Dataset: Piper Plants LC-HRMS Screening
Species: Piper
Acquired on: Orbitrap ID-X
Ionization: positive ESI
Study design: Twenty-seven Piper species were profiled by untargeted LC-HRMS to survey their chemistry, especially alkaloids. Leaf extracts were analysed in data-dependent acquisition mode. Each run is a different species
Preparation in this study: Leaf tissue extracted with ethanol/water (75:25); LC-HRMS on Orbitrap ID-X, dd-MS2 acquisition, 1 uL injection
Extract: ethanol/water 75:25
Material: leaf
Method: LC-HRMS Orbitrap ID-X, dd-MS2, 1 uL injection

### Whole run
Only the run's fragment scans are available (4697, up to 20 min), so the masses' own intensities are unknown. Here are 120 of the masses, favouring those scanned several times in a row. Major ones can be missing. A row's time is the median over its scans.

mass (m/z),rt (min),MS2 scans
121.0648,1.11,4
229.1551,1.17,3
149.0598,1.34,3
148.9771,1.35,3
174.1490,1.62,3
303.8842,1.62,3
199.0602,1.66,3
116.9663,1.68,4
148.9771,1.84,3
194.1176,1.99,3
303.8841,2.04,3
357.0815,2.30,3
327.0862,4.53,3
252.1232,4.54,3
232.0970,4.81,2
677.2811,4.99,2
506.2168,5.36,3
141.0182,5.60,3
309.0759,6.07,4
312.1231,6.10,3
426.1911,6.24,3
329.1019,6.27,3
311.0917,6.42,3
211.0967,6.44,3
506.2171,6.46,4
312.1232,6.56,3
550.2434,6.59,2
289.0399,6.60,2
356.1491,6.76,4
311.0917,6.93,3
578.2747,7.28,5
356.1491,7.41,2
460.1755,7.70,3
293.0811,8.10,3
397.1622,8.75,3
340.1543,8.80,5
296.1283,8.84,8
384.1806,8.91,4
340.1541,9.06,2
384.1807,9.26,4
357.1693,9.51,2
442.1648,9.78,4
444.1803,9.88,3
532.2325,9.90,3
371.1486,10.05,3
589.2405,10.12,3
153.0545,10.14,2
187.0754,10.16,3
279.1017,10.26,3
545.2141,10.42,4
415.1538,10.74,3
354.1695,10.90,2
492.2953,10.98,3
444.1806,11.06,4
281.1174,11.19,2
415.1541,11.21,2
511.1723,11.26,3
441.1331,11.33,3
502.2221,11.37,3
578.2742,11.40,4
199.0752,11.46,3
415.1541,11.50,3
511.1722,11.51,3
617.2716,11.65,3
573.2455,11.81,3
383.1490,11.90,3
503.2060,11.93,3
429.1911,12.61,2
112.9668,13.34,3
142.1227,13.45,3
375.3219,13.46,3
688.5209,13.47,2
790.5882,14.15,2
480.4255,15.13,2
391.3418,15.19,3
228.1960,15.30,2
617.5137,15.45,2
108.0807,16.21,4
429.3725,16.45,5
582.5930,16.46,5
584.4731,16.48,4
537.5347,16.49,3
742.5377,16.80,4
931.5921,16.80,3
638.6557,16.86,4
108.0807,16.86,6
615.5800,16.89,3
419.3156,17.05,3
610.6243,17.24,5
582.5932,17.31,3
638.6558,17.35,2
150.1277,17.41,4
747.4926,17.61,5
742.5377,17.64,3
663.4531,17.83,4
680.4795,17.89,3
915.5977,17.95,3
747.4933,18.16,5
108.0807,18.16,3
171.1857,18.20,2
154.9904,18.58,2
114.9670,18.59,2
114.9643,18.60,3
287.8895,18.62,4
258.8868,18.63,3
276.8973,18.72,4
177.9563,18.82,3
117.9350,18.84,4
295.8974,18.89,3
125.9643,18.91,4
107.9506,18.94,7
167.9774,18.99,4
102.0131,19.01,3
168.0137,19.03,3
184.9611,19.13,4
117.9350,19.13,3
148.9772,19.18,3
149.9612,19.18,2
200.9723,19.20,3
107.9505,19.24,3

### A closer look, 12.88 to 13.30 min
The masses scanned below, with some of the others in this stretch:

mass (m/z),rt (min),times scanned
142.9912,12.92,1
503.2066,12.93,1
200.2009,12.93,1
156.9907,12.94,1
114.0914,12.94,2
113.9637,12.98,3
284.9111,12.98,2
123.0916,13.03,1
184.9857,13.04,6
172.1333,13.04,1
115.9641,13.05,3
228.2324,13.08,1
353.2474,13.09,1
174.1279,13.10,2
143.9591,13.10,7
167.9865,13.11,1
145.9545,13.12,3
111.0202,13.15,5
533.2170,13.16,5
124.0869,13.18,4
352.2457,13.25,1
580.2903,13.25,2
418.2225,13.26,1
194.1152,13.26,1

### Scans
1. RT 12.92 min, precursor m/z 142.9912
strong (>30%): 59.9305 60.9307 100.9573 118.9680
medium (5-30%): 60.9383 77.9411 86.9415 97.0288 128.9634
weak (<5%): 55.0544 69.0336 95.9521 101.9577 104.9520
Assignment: Reads as inorganic or metal-containing ion.

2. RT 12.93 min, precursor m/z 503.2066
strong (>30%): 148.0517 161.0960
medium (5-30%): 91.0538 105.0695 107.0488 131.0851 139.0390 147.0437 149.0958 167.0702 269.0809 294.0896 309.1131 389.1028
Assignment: By mass alone: 167.0702 C9H11O3+, 149.0958 C10H13O+, 107.0488 C7H7O+, 105.0695 C8H9+, 91.0538 C7H7+.

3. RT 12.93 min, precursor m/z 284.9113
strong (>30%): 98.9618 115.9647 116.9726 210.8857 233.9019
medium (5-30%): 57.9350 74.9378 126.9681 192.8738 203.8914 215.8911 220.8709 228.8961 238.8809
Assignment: Reads as inorganic or metal-containing ion.

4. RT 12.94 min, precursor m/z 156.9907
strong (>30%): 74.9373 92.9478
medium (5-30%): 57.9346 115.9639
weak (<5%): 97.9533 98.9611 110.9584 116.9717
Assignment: Reads as inorganic or metal-containing ion.

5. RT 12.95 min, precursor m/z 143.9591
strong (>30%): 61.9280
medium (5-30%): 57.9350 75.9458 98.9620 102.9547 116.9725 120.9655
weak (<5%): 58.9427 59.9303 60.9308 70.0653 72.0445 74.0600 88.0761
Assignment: Reads as inorganic or metal-containing ion.

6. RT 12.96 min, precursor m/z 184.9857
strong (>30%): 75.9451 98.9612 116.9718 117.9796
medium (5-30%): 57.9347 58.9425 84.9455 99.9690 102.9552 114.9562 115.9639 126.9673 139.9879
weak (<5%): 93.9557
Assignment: Reads as inorganic or metal-containing ion.

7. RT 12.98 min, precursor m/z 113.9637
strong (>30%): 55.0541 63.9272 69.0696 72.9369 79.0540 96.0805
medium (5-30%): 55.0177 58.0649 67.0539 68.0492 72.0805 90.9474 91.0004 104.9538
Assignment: No annotation.

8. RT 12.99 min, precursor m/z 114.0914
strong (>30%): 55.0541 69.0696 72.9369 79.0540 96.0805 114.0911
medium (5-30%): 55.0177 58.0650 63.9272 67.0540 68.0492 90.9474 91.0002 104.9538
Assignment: The ion is C6H12NO+.

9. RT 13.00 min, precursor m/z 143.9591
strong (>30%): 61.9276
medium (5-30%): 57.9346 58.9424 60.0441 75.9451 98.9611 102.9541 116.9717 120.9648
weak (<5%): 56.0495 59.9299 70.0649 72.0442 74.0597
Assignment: Reads as inorganic or metal-containing ion.

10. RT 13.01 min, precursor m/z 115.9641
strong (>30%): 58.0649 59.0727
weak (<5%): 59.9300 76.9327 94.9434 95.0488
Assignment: Likely nickel adduct ion: NiC2H4NO+. This scan alone may not settle the call.

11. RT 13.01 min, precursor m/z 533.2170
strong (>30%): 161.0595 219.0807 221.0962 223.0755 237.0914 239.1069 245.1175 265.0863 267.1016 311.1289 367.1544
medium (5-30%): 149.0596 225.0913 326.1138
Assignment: Tentative composition C31H33O8+. This scan alone may not settle the call.

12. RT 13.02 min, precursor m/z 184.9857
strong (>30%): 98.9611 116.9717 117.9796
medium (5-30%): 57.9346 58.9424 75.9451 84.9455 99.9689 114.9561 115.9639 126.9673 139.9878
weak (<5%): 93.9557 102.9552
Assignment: Reads as inorganic or metal-containing ion.

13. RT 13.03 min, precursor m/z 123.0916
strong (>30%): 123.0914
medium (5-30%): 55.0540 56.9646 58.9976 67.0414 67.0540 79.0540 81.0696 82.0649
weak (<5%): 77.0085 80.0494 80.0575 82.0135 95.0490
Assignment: By mass alone: 82.0649 C5H8N+, 81.0696 C6H9+, 79.0540 C6H7+, 67.0540 C5H7+, 55.0540 C4H7+.

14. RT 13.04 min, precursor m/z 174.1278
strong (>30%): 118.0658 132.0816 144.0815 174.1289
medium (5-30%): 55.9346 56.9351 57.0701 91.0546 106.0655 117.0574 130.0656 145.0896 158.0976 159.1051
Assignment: Likely formula C12H15N ([M+H]+, ion C12H16N+). This scan alone may not settle the call.
Chance of each structure for C12H15N [M+H]+: 2,2,4-Trimethyl-1,2-dihydroquinoline, CC1=CC(C)(C)Nc2ccccc21: 0.41 | 2,2,3-trimethyl-1H-quinoline, CC1=Cc2ccccc2NC1(C)C: 0.05 | something else: 0.54

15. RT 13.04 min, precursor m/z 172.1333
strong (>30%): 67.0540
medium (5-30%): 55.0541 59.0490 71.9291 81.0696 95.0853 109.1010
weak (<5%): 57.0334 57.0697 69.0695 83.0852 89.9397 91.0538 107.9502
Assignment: The ion is C9H18NO2+.

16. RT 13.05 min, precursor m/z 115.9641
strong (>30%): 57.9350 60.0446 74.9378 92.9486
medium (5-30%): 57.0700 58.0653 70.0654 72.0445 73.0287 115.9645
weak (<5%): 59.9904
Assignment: Likely nickel adduct ion: NiC2H4NO+.

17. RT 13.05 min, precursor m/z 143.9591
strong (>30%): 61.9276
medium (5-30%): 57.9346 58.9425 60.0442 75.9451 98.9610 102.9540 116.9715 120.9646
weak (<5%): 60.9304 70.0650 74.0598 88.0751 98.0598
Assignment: Reads as inorganic or metal-containing ion.

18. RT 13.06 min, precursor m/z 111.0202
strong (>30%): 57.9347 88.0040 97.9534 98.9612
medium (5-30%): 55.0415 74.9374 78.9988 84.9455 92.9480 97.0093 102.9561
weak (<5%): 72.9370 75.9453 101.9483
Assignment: Reads as inorganic or metal-containing ion.

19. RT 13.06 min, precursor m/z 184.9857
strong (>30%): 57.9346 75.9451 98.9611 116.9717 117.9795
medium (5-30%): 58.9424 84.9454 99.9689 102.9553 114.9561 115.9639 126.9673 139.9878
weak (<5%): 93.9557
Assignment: Reads as inorganic or metal-containing ion.

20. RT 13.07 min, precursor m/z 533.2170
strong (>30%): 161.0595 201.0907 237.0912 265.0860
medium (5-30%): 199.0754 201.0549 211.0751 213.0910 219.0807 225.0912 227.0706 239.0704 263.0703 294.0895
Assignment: Tentative composition C31H33O8+. This scan alone may not settle the call.

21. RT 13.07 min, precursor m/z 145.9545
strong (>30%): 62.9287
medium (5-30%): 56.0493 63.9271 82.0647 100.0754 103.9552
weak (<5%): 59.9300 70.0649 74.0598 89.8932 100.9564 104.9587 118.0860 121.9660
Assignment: Unassigned.

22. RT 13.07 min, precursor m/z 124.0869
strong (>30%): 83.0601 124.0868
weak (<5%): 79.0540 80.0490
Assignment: The ion is C6H10N3+.

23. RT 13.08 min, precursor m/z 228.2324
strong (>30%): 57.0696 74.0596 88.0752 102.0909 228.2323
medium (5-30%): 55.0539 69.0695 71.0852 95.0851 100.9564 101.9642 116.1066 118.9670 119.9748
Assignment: Tetradecanamide, CCCCCCCCCCCCCC(N)=O or a close isomer (C14H29NO, [M+H]+).

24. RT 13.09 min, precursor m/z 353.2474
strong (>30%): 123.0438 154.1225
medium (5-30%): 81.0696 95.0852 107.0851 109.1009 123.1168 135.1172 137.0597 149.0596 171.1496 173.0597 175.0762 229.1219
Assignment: The ion is C24H33O2+.

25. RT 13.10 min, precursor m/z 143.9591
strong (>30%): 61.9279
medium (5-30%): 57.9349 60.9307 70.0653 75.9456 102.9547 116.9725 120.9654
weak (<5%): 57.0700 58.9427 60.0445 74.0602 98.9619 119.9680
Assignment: Reads as inorganic or metal-containing ion.

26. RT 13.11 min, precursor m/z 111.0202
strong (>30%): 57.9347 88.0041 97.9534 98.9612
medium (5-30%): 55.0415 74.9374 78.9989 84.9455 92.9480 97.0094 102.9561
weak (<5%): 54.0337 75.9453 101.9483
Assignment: Reads as inorganic or metal-containing ion.

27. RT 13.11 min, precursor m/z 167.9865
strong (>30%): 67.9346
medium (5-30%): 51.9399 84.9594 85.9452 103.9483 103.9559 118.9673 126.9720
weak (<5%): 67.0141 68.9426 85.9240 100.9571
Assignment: Reads as inorganic or metal-containing ion.

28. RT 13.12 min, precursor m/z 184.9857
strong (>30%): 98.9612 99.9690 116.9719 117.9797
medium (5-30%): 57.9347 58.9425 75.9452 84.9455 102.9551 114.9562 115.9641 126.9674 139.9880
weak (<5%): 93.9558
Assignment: Reads as inorganic or metal-containing ion.

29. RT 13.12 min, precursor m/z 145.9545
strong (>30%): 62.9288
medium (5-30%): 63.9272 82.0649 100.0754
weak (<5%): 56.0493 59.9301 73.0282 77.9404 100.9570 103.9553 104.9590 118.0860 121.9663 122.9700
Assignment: Unassigned.

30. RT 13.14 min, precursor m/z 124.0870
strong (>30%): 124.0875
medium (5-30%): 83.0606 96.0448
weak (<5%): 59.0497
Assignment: The ion is C6H10N3+.

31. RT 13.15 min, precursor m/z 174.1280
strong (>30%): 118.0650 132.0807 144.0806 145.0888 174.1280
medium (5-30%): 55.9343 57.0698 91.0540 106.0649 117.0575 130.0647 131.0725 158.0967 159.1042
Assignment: Likely formula C12H15N ([M+H]+, ion C12H16N+).
Chance of each structure for C12H15N [M+H]+: 2,2,4-Trimethyl-1,2-dihydroquinoline, CC1=CC(C)(C)Nc2ccccc21: 0.44 | 2,2,3-trimethyl-1H-quinoline, CC1=Cc2ccccc2NC1(C)C: 0.06 | something else: 0.50

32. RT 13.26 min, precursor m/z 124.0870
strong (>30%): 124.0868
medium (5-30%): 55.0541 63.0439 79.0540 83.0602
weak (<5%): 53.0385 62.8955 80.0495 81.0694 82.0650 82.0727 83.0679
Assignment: The ion is C6H10N3+.

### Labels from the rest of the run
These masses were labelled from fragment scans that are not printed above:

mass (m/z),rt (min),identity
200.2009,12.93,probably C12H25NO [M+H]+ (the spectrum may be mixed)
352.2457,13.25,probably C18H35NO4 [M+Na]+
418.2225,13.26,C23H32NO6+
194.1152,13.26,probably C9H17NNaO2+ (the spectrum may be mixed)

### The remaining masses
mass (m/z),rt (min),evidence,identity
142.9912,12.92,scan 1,probably an inorganic or metal-containing ion
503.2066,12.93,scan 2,unlabelled
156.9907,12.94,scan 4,probably an inorganic or metal-containing ion
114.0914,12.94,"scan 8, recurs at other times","C6H12NO+ (perhaps background, or a peak's tail)"
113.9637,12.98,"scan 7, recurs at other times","unlabelled (perhaps background, or a peak's tail)"
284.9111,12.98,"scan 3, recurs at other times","probably an inorganic or metal-containing ion (perhaps background, or a peak's tail)"
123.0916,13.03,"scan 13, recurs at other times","unlabelled (perhaps background, or a peak's tail)"
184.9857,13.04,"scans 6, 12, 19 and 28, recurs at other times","probably an inorganic or metal-containing ion (perhaps background, or a peak's tail)"
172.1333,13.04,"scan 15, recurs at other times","C9H18NO2+ (perhaps background, or a peak's tail)"
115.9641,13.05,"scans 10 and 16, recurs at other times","probably a nickel adduct ion (perhaps background, or a peak's tail)"
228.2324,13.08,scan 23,"Tetradecanamide or an isomer, C14H29NO [M+H]+, usually a lab contaminant"
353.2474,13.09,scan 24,C24H33O2+
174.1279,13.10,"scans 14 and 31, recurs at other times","probably C12H15N [M+H]+ (perhaps background, or a peak's tail)"
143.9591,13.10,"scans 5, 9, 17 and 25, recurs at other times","probably an inorganic or metal-containing ion (perhaps background, or a peak's tail)"
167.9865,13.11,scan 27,probably an inorganic or metal-containing ion
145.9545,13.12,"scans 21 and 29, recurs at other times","unlabelled (perhaps background, or a peak's tail)"
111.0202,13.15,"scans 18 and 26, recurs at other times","probably an inorganic or metal-containing ion (perhaps background, or a peak's tail)"
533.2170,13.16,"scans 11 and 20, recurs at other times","tentatively C31H33O8+ (perhaps background, or a peak's tail)"
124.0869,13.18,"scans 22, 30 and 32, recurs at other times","C6H10N3+ (perhaps background, or a peak's tail)"
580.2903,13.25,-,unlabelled